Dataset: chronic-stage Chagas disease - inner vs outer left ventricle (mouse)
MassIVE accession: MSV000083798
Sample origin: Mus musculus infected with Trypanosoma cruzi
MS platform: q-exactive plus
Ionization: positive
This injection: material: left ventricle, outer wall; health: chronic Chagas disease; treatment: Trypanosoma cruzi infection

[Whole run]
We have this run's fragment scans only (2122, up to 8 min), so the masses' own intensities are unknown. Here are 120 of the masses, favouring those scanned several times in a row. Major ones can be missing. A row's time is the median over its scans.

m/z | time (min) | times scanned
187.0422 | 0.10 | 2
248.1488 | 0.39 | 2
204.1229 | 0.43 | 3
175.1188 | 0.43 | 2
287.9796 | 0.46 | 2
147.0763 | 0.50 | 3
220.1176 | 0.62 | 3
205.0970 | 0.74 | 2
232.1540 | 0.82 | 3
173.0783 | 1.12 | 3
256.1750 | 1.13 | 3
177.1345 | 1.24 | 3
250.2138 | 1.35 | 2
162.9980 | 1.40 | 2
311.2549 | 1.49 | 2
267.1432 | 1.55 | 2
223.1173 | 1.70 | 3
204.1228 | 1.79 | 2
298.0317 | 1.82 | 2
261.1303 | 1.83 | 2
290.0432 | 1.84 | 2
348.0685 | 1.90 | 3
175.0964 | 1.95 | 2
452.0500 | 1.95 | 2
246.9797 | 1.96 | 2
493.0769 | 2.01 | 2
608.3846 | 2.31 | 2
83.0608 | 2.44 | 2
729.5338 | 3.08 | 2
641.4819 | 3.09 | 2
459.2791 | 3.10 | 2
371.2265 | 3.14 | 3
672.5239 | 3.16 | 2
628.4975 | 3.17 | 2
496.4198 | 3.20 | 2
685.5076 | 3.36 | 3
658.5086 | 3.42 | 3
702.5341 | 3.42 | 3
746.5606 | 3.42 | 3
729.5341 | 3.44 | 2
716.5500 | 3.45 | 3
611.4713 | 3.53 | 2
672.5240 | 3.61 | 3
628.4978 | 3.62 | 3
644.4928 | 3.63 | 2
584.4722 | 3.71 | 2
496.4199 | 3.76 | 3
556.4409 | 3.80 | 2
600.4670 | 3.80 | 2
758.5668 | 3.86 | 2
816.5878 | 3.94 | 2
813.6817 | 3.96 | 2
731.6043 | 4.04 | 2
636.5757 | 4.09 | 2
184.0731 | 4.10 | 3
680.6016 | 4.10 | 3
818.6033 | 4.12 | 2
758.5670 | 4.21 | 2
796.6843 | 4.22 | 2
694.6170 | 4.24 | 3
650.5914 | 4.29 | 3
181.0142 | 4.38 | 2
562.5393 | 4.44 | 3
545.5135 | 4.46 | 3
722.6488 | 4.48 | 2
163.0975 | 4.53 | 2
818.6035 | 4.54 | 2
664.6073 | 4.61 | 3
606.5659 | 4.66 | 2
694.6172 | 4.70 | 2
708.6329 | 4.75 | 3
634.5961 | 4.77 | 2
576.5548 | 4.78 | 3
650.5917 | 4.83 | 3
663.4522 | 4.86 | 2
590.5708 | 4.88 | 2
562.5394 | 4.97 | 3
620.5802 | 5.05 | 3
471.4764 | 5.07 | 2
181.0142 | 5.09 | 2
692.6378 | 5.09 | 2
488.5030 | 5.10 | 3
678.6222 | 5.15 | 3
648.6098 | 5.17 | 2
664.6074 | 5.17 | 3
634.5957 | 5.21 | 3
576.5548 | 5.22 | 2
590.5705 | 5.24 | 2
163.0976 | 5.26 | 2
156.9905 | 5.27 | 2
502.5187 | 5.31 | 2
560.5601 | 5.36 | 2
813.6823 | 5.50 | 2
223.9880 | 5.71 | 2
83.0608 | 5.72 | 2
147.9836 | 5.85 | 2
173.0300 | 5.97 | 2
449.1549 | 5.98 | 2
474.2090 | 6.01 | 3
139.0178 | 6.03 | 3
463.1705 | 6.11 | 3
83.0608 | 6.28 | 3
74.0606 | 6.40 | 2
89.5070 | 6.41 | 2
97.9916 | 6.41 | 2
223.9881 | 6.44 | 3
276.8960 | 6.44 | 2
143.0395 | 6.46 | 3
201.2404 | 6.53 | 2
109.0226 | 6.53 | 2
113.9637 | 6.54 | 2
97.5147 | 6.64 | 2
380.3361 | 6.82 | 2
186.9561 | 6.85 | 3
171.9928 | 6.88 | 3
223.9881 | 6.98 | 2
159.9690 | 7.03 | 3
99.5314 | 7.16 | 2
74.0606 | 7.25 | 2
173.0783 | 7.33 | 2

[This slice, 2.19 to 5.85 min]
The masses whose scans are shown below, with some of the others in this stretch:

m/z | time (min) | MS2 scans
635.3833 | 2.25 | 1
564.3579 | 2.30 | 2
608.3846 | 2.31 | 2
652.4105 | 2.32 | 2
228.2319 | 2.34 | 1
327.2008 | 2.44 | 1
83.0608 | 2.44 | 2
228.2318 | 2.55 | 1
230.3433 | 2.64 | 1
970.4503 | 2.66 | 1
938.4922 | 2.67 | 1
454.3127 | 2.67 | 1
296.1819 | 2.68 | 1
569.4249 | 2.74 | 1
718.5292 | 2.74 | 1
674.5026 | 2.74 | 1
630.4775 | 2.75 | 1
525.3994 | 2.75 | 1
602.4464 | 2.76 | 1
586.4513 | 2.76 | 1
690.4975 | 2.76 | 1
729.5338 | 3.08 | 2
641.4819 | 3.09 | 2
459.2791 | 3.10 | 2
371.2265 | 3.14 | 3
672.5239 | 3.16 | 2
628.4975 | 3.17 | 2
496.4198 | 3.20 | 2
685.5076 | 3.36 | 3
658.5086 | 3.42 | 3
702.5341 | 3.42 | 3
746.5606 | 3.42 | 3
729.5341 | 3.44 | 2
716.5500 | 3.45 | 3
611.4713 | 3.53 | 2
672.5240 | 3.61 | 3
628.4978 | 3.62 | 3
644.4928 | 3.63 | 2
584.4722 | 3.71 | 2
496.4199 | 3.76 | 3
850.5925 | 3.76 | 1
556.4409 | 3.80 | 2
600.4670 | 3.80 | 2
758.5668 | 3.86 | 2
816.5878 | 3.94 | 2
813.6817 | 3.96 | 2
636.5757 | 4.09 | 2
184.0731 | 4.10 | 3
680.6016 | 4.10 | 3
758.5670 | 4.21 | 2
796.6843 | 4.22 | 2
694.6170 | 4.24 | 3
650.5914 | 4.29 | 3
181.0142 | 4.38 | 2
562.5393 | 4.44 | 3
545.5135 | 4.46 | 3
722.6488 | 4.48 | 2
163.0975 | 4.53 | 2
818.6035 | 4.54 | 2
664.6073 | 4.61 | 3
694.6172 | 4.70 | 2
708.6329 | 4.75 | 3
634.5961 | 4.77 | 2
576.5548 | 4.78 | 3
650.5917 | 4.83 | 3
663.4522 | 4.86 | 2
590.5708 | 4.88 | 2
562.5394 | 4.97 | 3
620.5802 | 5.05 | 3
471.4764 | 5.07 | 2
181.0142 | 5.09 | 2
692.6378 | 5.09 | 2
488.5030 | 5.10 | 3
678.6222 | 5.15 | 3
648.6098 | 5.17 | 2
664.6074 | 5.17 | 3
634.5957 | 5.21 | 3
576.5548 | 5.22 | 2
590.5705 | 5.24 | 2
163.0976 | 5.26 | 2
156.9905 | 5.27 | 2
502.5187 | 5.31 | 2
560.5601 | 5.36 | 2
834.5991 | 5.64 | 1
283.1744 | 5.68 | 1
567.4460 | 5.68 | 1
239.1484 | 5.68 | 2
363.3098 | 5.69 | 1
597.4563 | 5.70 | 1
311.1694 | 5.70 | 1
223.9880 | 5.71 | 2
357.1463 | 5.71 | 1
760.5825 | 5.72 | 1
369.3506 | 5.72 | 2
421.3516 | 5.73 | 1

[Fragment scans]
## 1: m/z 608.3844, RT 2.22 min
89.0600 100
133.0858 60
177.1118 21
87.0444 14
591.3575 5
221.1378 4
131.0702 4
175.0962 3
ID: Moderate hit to HO-PEG13-OH, OCCOCCOCCOCCOCCOCCOCCOCCOCCOCCOCCOCCOCCO; C26H54O14 as [M+NH4]+. The formula is firmer than the structure.
Peaks:
- m/z 87.0444 C4H7O2+
- m/z 89.0600 C4H9O2+
- m/z 221.1378 C10H21O5+

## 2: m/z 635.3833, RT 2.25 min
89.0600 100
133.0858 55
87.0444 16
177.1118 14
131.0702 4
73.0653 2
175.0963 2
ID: [M+H]+ of C28H58O15, probably HO-PEG14-OH, OCCOCCOCCOCCOCCOCCOCCOCCOCCOCCOCCOCCOCCOCCO. Class: Organooxygen compounds.
Peaks:
- m/z 87.0444 C4H7O2+
- m/z 89.0600 C4H9O2+ from *CCOCCO
- m/z 131.0702 C6H11O3+
Ranked candidates for C28H58O15 [M+H]+:
- HO-PEG14-OH, OCCOCCOCCOCCOCCOCCOCCOCCOCCOCCOCCOCCOCCOCCO: 0.83
- other: 0.17

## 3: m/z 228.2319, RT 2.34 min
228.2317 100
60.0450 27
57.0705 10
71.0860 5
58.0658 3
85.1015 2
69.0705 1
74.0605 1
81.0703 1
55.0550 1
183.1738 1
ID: Likely formula C14H29NO ([M+H]+, ion C14H30NO+).
Peaks:
- m/z 57.0705 C4H9+
- m/z 58.0658 C3H8N+
- m/z 60.0450 C2H6NO+
- m/z 71.0860 C5H11+
- m/z 85.1015 C6H13+
- m/z 228.2317 C14H30NO+ precursor
Ranked candidates for C14H29NO [M+H]+:
- N-dodecylacetamide, CCCCCCCCCCCCNC(C)=O: 0.31
- other: 0.69

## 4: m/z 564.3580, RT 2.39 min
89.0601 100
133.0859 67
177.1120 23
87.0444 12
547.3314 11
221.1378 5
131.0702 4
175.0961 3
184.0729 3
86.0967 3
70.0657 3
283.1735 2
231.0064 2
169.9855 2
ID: [M+NH4]+ of C24H50O13. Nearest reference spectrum dodecaethylene glycol, OCCOCCOCCOCCOCCOCCOCCOCCOCCOCCOCCOCCO; the fit is partial, so an isomer is as likely.
Peaks:
- m/z 87.0444 C4H7O2+
- m/z 89.0601 C4H9O2+
- m/z 131.0702 C6H11O3+
- m/z 175.0961 C8H15O4+
- m/z 221.1378 C10H21O5+
- m/z 547.3314 C24H51O13+

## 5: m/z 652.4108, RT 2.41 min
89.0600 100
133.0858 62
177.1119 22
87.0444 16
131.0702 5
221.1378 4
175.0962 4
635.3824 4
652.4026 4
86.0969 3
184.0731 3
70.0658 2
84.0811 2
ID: Elutes with scan 2, and the two masses fit one molecule, C28H58O15, as [M+H]+ there and [M+NH4]+ here. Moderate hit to HO-PEG14-OH, OCCOCCOCCOCCOCCOCCOCCOCCOCCOCCOCCOCCOCCOCCO; C28H58O15 as [M+NH4]+. The formula is firmer than the structure.
Peaks:
- m/z 87.0444 C4H7O2+
- m/z 89.0600 C4H9O2+
- m/z 131.0702 C6H11O3+
- m/z 175.0962 C8H15O4+
- m/z 221.1378 C10H21O5+

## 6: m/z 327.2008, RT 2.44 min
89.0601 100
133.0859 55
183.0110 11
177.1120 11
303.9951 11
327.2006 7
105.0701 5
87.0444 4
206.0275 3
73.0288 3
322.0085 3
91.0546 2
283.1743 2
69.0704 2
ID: Ion formula C14H31O8+; adduct and structure open. Class: Organooxygen compounds. May be an in-source fragment.
Peaks:
- m/z 89.0601 C4H9O2+
- m/z 105.0701 C8H9+
- m/z 327.2006 C14H31O8+ precursor

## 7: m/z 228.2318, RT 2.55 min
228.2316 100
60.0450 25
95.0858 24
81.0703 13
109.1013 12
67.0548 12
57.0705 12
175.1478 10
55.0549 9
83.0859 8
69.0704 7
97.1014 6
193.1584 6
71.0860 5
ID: Ion formula C14H30NO+; adduct and structure open.
Peaks:
- m/z 55.0549 C4H7+
- m/z 57.0705 C4H9+
- m/z 60.0450 C2H6NO+
- m/z 67.0548 C5H7+
- m/z 69.0704 C5H9+
- m/z 71.0860 C5H11+
- m/z 81.0703 C6H9+
- m/z 83.0859 C6H11+
- m/z 95.0858 C7H11+
- m/z 97.1014 C7H13+
- m/z 109.1013 C8H13+
- m/z 228.2316 C14H30NO+ precursor

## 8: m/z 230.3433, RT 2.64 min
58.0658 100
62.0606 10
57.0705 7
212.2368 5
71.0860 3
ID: No formula scored well. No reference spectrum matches.

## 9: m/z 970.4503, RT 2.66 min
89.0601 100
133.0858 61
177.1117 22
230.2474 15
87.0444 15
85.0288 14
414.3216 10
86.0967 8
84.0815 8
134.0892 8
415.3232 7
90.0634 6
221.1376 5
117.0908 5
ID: Low-mass fragments fit 89.0601 C4H9O2+, 87.0444 C4H7O2+, 86.0967 C5H12N+, 85.0288 C4H5O2+, 84.0815 C5H10N+. Often a marker: 89.0601 (polyethylene glycol unit); isomers are possible. No formula scored well. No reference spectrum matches.

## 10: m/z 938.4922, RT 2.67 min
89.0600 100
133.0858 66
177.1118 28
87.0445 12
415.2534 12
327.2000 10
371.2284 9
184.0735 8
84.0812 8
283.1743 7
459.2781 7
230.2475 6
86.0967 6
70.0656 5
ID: Low-mass fragments fit 89.0600 C4H9O2+, 87.0445 C4H7O2+, 86.0967 C5H12N+, 84.0812 C5H10N+, 70.0656 C4H8N+. Often a marker: 89.0600 (polyethylene glycol unit); isomers are possible. No formula scored well. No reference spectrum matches.

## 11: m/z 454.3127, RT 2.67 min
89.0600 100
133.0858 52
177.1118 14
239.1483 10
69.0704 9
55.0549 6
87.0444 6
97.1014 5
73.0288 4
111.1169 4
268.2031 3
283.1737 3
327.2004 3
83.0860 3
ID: Low-mass fragments fit 97.1014 C7H13+, 89.0600 C4H9O2+, 87.0444 C4H7O2+, 69.0704 C5H9+, 55.0549 C4H7+. Often a marker: 89.0600 (polyethylene glycol unit); isomers are possible. No formula scored well. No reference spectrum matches.

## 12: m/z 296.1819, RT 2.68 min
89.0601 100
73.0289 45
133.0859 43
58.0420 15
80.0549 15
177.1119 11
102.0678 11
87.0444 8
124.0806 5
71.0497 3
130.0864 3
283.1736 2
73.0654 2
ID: Low-mass fragments fit 89.0601 C4H9O2+, 87.0444 C4H7O2+, 73.0289 C3H5O2+. Often a marker: 89.0601 (polyethylene glycol unit); isomers are possible. No formula scored well. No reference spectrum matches.

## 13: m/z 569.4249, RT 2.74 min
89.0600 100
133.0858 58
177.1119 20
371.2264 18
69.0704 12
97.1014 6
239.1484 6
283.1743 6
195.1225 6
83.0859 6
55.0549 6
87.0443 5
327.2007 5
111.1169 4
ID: Likely formula C29H60O10 ([M+H]+, ion C29H61O10+).
Peaks:
- m/z 55.0549 C4H7+
- m/z 69.0704 C5H9+
- m/z 83.0859 C6H11+
- m/z 87.0443 C4H7O2+
- m/z 89.0600 C4H9O2+
- m/z 97.1014 C7H13+
- m/z 111.1169 C8H15+
- m/z 195.1225 C8H19O5+
- m/z 239.1484 C10H23O6+
- m/z 283.1743 C12H27O7+
- m/z 327.2007 C14H31O8+
- m/z 371.2264 C16H35O9+

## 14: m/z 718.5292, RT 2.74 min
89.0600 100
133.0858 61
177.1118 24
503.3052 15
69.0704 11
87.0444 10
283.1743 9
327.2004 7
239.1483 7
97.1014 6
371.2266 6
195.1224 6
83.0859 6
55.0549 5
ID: Likely formula C35H72O13 ([M+NH4]+, ion C35H76NO13+). Class: Organooxygen compounds.
Peaks:
- m/z 55.0549 C4H7+
- m/z 69.0704 C5H9+
- m/z 83.0859 C6H11+
- m/z 87.0444 C4H7O2+
- m/z 89.0600 C4H9O2+
- m/z 97.1014 C7H13+
- m/z 195.1224 C8H19O5+
- m/z 239.1483 C10H23O6+
- m/z 283.1743 C12H27O7+
- m/z 327.2004 C14H31O8+
- m/z 371.2266 C16H35O9+
- m/z 503.3052 C22H47O12+
Ranked candidates for C35H72O13 [M+NH4]+:
- CCCCCCCCCCCOCCOCCOCCOCCOCCOCCOCCOCCOCCOCCOCCOCCO: 0.49
- other: 0.51

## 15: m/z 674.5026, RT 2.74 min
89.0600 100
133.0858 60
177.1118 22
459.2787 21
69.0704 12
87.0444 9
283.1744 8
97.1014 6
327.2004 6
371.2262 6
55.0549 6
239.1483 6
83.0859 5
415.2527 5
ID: Tentative composition C33H72NO12+.
Peaks:
- m/z 55.0549 C4H7+
- m/z 69.0704 C5H9+
- m/z 83.0859 C6H11+
- m/z 87.0444 C4H7O2+
- m/z 89.0600 C4H9O2+
- m/z 97.1014 C7H13+
- m/z 239.1483 C10H23O6+
- m/z 283.1744 C12H27O7+
- m/z 327.2004 C14H31O8+
- m/z 415.2527 C18H39O10+
- m/z 459.2787 C20H43O11+
Ranked candidates for C33H68O12 [M+NH4]+:
- CCCCCCCCCCCOCCOCCOCCOCCOCCOCCOCCOCCOCCOCCOCCO: 0.24
- other: 0.76

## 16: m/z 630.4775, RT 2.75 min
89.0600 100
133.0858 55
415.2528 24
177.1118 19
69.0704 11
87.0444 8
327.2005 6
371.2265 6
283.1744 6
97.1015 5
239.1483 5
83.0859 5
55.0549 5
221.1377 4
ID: Likely formula C31H64O11 ([M+NH4]+, ion C31H68NO11+).
Peaks:
- m/z 55.0549 C4H7+
- m/z 69.0704 C5H9+
- m/z 83.0859 C6H11+
- m/z 87.0444 C4H7O2+
- m/z 89.0600 C4H9O2+
- m/z 97.1015 C7H13+
- m/z 221.1377 C10H21O5+
- m/z 239.1483 C10H23O6+
- m/z 283.1744 C12H27O7+
- m/z 327.2005 C14H31O8+
- m/z 371.2265 C16H35O9+
- m/z 415.2528 C18H39O10+
Ranked candidates for C31H64O11 [M+NH4]+:
- CCCCCCCCCCCOCCOCCOCCOCCOCCOCCOCCOCCOCCOCCO: 0.35
- CCCCCC(CCCCC)OCCOCCOCCOCCOCCOCCOCCOCCOCCOCCO: 0.07
- other: 0.58

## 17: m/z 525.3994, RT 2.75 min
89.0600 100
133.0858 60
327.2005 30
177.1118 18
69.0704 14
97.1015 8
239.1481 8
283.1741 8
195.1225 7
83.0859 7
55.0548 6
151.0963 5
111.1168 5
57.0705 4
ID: Tentative composition C27H57O9+.
Peaks:
- m/z 55.0548 C4H7+
- m/z 69.0704 C5H9+
- m/z 83.0859 C6H11+
- m/z 89.0600 C4H9O2+
- m/z 97.1015 C7H13+
- m/z 111.1168 C8H15+
- m/z 151.0963 C6H15O4+
- m/z 195.1225 C8H19O5+
- m/z 239.1481 C10H23O6+
- m/z 327.2005 C14H31O8+
Ranked candidates for C27H56O9 [M+H]+:
- OCCCCCCCCCCCCCOCCOCCOCCOCCOCCOCCOCCO (in silico): 0.07
- CCCCCCCCCCCC(O)COCCOCCOCCOCCOCCOCCOCCO (in silico): 0.03
- other: 0.90

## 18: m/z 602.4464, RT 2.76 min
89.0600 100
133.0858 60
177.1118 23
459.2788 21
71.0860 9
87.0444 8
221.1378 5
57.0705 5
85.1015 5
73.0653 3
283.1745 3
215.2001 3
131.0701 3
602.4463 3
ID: Tentatively CCCCCCCCCOCCOCCOCCOCCOCCOCCOCCOCCOCCOCCO (C29H60O11, [M+NH4]+). Class: Organooxygen compounds.
Peaks:
- m/z 57.0705 C4H9+
- m/z 71.0860 C5H11+
- m/z 85.1015 C6H13+
- m/z 87.0444 C4H7O2+
- m/z 89.0600 C4H9O2+
- m/z 221.1378 C10H21O5+
- m/z 459.2788 C20H43O11+
- m/z 602.4463 C29H64NO11+ precursor
Ranked candidates for C29H60O11 [M+NH4]+:
- CCCCCCCCCOCCOCCOCCOCCOCCOCCOCCOCCOCCOCCO: 0.59
- other: 0.41

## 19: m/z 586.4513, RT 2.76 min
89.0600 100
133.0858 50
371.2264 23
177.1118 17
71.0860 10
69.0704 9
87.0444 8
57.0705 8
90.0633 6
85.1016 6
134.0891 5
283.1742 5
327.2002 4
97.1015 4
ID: Elutes with scan 13, and the two masses fit one molecule, C29H60O10, as [M+H]+ there and [M+NH4]+ here. So this ion is probably C29H64NO10+.
Peaks:
- m/z 57.0705 C4H9+
- m/z 69.0704 C5H9+
- m/z 71.0860 C5H11+
- m/z 85.1016 C6H13+
- m/z 87.0444 C4H7O2+
- m/z 89.0600 C4H9O2+
- m/z 97.1015 C7H13+
- m/z 283.1742 C12H27O7+
- m/z 327.2002 C14H31O8+
- m/z 371.2264 C16H35O9+

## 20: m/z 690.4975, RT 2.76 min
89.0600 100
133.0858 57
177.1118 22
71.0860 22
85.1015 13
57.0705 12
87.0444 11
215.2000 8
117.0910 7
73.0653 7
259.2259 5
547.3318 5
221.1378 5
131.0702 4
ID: Tentatively CCCCCCCCCOCCOCCOCCOCCOCCOCCOCCOCCOCCOCCOCCOCCO (C33H68O13, [M+NH4]+). Class: Organooxygen compounds.
Peaks:
- m/z 57.0705 C4H9+
- m/z 71.0860 C5H11+
- m/z 73.0653 C4H9O+
- m/z 85.1015 C6H13+
- m/z 87.0444 C4H7O2+
- m/z 89.0600 C4H9O2+
- m/z 117.0910 C6H13O2+
- m/z 215.2000 C13H27O2+
- m/z 221.1378 C10H21O5+
- m/z 259.2259 C15H31O3+
- m/z 547.3318 C24H51O13+
Ranked candidates for C33H68O13 [M+NH4]+:
- CCCCCCCCCOCCOCCOCCOCCOCCOCCOCCOCCOCCOCCOCCOCCO: 0.53
- other: 0.47

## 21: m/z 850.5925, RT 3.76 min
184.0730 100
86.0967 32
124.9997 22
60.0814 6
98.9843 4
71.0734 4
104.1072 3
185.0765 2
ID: Tentatively the lipid PC 40:6;O (C48H84NO9P, [M+H]+).
Peaks:
- m/z 60.0814 C3H10N+
- m/z 86.0967 C5H12N+
- m/z 124.9997 C2H6O4P+
- m/z 184.0730 C5H15NO4P+

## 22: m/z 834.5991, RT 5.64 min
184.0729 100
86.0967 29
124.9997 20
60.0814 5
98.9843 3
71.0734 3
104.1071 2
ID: [M+H]+ of PC 40:6, C48H84NO8P (rule-based lipid annotation).
Peaks:
- m/z 60.0814 C3H10N+
- m/z 86.0967 C5H12N+
- m/z 124.9997 C2H6O4P+
- m/z 184.0729 C5H15NO4P+

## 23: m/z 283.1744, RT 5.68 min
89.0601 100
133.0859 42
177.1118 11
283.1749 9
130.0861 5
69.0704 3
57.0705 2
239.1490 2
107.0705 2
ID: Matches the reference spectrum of Hexaethylene glycol. Formula C12H26O7, ion [M+H]+, structure OCCOCCOCCOCCOCCOCCO. (Organic oxygen compounds > Organooxygen compounds).
Peaks:
- m/z 89.0601 C4H9O2+ from *CCOCCO
- m/z 239.1490 C10H23O6+
- m/z 283.1749 C12H27O7+ precursor

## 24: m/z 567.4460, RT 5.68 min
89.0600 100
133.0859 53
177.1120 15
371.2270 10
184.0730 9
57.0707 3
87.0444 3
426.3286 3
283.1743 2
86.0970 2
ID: Likely formula C30H62O9 ([M+H]+, ion C30H63O9+).
Peaks:
- m/z 89.0600 C4H9O2+
- m/z 371.2270 C16H35O9+

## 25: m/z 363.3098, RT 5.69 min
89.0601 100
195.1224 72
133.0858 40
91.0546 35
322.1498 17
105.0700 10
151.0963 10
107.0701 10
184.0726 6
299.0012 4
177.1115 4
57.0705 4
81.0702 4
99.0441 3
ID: Likely formula C20H42O5 ([M+H]+, ion C20H43O5+).
Peaks:
- m/z 91.0546 C7H7+
- m/z 105.0700 C8H9+
- m/z 107.0701 C4H11O3+
- m/z 151.0963 C6H15O4+
- m/z 195.1224 C8H19O5+

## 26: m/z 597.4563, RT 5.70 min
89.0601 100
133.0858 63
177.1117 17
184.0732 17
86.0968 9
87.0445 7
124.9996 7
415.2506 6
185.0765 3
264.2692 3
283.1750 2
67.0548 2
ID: Likely formula C31H64O10 ([M+H]+, ion C31H65O10+).
Peaks:
- m/z 87.0445 C4H7O2+
- m/z 89.0601 C4H9O2+
Ranked candidates for C31H64O10 [M+H]+:
- CCCCCCCCCCCCCOCCOCCOCCOCCOCCOCCOCCOCCOCCO: 0.15
- other: 0.85

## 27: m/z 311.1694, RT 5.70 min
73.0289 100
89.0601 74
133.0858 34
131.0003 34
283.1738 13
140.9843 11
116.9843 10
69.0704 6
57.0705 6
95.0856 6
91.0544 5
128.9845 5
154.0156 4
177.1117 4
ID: Tentatively O=COCCOCCOCCOCCOCCOCCO (C13H26O8, [M+H]+).
Peaks:
- m/z 57.0705 C4H9+
- m/z 69.0704 C5H9+
- m/z 73.0289 C3H5O2+
- m/z 89.0601 C4H9O2+
- m/z 91.0544 C7H7+
- m/z 95.0856 C7H11+
Ranked candidates for C13H26O8 [M+H]+:
- O=COCCOCCOCCOCCOCCOCCO: 0.61
- O=C(O)CCOCCOCCOCCOCCOCCO: 0.05
- other: 0.34

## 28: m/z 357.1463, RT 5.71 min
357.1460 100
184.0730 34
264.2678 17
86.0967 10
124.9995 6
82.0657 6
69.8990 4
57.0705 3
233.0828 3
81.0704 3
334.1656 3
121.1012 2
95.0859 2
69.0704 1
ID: Low-mass fragments fit 121.1012 C9H13+, 95.0859 C7H11+, 86.0967 C5H12N+, 82.0657 C5H8N+, 81.0704 C6H9+, 57.0705 C4H9+. No formula scored well. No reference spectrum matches.

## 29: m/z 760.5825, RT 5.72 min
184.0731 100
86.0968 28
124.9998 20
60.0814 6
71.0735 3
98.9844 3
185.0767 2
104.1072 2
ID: [M+H]+ of PC 34:1, C42H82NO8P (rule-based lipid annotation).
Peaks:
- m/z 60.0814 C3H10N+
- m/z 86.0968 C5H12N+
- m/z 124.9998 C2H6O4P+
- m/z 184.0731 C5H15NO4P+

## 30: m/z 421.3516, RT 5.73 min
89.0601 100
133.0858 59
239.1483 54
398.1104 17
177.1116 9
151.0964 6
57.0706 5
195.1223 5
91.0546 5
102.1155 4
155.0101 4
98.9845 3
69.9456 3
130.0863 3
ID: Likely formula C23H48O6 ([M+H]+, ion C23H49O6+). Class: Organooxygen compounds.
Peaks:
- m/z 57.0706 C4H9+
- m/z 91.0546 C7H7+
- m/z 151.0964 C6H15O4+
- m/z 195.1223 C8H19O5+
- m/z 239.1483 C10H23O6+
Ranked candidates for C23H48O6 [M+H]+:
- 2-[2-[2-[2-(2-tridecoxyethoxy)ethoxy]ethoxy]ethoxy]ethanol, CCCCCCCCCCCCCOCCOCCOCCOCCOCCO: 0.11
- CCCCCCCCCCCC(C)OCCOCCOCCOCCOCCO (in silico): 0.04
- other: 0.85

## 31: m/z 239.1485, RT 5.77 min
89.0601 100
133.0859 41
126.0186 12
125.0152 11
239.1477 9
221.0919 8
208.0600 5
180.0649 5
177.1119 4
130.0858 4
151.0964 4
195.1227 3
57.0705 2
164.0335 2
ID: Ion formula C10H23O6+; adduct and structure open. Class: Organooxygen compounds. May be an in-source fragment.
Peaks:
- m/z 89.0601 C4H9O2+
- m/z 239.1477 C10H23O6+ precursor

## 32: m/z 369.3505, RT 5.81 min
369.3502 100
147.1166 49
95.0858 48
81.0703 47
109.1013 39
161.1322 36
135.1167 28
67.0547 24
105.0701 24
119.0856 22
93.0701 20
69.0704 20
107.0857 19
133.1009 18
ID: Ion formula C27H45+; adduct and structure open. Class: Steroids and steroid derivatives.
Peaks:
- m/z 67.0547 C5H7+
- m/z 69.0704 C5H9+
- m/z 81.0703 C6H9+
- m/z 93.0701 C7H9+
- m/z 95.0858 C7H11+
- m/z 105.0701 C8H9+
- m/z 107.0857 C8H11+
- m/z 109.1013 C8H13+
- m/z 119.0856 C9H11+
- m/z 135.1167 C10H15+
- m/z 147.1166 C11H15+
- m/z 161.1322 C12H17+
- m/z 369.3502 C27H45+ precursor

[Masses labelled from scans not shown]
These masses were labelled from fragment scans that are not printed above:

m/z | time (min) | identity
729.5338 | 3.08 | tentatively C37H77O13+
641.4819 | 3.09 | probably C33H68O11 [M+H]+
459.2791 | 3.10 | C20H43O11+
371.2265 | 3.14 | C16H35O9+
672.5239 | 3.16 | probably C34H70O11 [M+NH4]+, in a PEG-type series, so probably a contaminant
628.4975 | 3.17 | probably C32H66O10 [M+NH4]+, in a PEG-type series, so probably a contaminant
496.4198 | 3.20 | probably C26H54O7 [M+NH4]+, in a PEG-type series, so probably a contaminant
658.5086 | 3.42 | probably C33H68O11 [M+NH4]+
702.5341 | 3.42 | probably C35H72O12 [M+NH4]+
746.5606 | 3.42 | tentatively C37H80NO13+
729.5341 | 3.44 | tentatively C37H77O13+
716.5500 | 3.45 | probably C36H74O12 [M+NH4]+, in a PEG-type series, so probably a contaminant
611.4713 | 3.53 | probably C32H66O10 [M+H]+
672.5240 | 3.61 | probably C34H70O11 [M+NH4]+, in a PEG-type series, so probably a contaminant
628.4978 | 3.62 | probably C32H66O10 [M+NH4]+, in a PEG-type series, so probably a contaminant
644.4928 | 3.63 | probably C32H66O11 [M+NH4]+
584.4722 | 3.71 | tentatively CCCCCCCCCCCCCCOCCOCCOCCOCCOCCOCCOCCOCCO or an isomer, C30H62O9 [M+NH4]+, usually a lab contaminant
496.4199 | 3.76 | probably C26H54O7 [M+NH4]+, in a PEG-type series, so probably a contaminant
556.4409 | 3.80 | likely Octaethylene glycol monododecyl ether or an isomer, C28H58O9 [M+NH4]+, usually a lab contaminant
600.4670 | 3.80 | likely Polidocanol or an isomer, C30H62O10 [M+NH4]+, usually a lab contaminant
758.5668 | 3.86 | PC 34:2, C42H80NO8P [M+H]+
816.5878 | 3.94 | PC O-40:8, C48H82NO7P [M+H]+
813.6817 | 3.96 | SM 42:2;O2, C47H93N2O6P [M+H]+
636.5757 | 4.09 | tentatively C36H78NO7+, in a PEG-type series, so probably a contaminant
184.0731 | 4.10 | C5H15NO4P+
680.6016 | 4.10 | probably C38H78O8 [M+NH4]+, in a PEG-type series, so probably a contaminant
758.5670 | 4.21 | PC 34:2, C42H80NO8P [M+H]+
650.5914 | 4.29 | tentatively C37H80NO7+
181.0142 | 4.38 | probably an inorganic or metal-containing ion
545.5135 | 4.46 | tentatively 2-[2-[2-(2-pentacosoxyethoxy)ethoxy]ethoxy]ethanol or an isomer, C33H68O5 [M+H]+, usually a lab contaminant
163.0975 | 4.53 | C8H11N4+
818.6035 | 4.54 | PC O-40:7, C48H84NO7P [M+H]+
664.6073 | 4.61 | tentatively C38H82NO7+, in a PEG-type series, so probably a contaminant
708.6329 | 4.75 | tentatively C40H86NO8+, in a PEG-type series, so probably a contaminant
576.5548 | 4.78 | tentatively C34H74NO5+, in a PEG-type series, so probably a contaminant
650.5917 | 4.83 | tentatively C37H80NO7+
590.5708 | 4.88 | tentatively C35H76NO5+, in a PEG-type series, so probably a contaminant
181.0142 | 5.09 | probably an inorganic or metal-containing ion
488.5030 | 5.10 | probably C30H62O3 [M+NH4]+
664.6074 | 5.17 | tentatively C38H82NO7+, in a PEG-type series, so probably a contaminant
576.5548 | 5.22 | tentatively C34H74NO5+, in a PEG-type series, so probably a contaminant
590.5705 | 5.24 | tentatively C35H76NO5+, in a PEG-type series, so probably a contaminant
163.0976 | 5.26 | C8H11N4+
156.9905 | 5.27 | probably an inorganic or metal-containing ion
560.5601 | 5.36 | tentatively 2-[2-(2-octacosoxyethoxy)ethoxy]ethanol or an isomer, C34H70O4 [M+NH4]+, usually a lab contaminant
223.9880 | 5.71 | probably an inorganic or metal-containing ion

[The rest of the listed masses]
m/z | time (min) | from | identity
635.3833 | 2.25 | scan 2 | likely HO-PEG14-OH, C28H58O15 [M+H]+, usually a lab contaminant
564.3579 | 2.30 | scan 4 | tentatively dodecaethylene glycol or an isomer, C24H50O13 [M+NH4]+, usually a lab contaminant
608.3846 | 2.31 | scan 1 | tentatively HO-PEG13-OH or an isomer, C26H54O14 [M+NH4]+, usually a lab contaminant
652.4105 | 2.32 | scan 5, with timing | probably [M+NH4]+ of the molecule that gives 635.3833 (likely HO-PEG14-OH), usually a lab contaminant
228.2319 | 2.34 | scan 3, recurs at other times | probably C14H29NO [M+H]+ (perhaps background, or a peak's tail)
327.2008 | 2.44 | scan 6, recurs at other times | C14H31O8+ (perhaps background, or a peak's tail)
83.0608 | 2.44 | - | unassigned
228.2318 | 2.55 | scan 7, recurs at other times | C14H30NO+ (perhaps background, or a peak's tail)
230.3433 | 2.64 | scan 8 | unassigned
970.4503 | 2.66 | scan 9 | unassigned
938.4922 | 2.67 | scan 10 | unassigned
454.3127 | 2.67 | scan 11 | unassigned
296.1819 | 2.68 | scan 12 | unassigned
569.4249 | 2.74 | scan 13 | probably C29H60O10 [M+H]+, in a PEG-type series, so probably a contaminant
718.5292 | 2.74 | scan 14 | probably C35H72O13 [M+NH4]+, in a PEG-type series, so probably a contaminant
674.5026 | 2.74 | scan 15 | tentatively C33H72NO12+, in a PEG-type series, so probably a contaminant
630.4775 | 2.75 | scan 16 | probably C31H64O11 [M+NH4]+, in a PEG-type series, so probably a contaminant
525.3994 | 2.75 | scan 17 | tentatively C27H57O9+, in a PEG-type series, so probably a contaminant
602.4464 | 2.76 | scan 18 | tentatively CCCCCCCCCOCCOCCOCCOCCOCCOCCOCCOCCOCCOCCO, C29H60O11 [M+NH4]+, usually a lab contaminant
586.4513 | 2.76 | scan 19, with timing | probably [M+NH4]+ of the molecule that gives 569.4249 (C29H60O10), in a PEG-type series, so probably a contaminant
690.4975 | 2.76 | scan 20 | tentatively CCCCCCCCCOCCOCCOCCOCCOCCOCCOCCOCCOCCOCCOCCOCCO, C33H68O13 [M+NH4]+, usually a lab contaminant
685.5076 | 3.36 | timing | probably [M+H]+ of the molecule that gives 702.5341 (C35H72O12)
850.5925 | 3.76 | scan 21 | tentatively PC 40:6;O, C48H84NO9P [M+H]+
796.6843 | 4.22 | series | probably an ethoxylated polymer, in a series with steps of C2H4O
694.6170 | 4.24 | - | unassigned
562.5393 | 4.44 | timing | probably [M+NH4]+ of the molecule that gives 545.5135 (C33H68O5), usually a lab contaminant
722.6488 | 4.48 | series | probably an ethoxylated polymer, in a series with steps of C2H4O
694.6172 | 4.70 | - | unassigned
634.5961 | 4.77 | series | probably an ethoxylated polymer, in a series with steps of C2H4O
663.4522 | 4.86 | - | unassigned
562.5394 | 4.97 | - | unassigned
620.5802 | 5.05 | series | probably an ethoxylated polymer, in a series with steps of C2H4O
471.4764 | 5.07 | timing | probably [M+H]+ of the molecule that gives 488.5030 (C30H62O3)
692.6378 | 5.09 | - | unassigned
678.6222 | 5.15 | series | probably an ethoxylated polymer, in a series with steps of C2H4O
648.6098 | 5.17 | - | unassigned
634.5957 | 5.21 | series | probably an ethoxylated polymer, in a series with steps of C2H4O
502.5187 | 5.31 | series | probably an ethoxylated polymer, in a series with steps of C2H4O
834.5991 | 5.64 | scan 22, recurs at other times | PC 40:6, C48H84NO8P [M+H]+ (perhaps background, or a peak's tail)
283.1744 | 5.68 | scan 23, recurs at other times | putatively Hexaethylene glycol, C12H26O7 [M+H]+, usually a lab contaminant (perhaps background, or a peak's tail)
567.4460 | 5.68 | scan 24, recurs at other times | probably C30H62O9 [M+H]+ (perhaps background, or a peak's tail)
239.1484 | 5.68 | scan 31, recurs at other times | C10H23O6+ (perhaps background, or a peak's tail)
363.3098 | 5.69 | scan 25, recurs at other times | probably C20H42O5 [M+H]+ (perhaps background, or a peak's tail)
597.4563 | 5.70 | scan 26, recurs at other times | probably C31H64O10 [M+H]+ (perhaps background, or a peak's tail)
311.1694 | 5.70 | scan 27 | tentatively O=COCCOCCOCCOCCOCCOCCO, C13H26O8 [M+H]+, usually a lab contaminant
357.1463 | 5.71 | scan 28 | unassigned
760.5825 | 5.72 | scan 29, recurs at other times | PC 34:1, C42H82NO8P [M+H]+ (perhaps background, or a peak's tail)
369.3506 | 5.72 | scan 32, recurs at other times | C27H45+ (perhaps background, or a peak's tail)
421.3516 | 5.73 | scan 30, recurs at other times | probably C23H48O6 [M+H]+ (perhaps background, or a peak's tail)

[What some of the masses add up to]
- At 2.25 min, 2 masses probably come from one molecule, likely HO-PEG14-OH (C28H58O15), usually a lab contaminant: 635.3833 [M+H]+ and 652.4105 [M+NH4]+.
- At 2.74 min, 2 masses probably come from one molecule, C29H60O10, in a PEG-type series, so probably a contaminant: 569.4249 [M+H]+ and 586.4513 [M+NH4]+.
- At 3.42 min, 2 masses probably come from one molecule, C35H72O12: 702.5341 [M+NH4]+ and 685.5076 [M+H]+.
- At 4.46 min, 2 masses probably come from one molecule, tentatively 2-[2-[2-(2-pentacosoxyethoxy)ethoxy]ethoxy]ethanol or an isomer (C33H68O5), usually a lab contaminant: 545.5135 [M+H]+ and 562.5393 [M+NH4]+.
- At 5.10 min, 2 masses probably come from one molecule, C30H62O3: 488.5030 [M+NH4]+ and 471.4764 [M+H]+.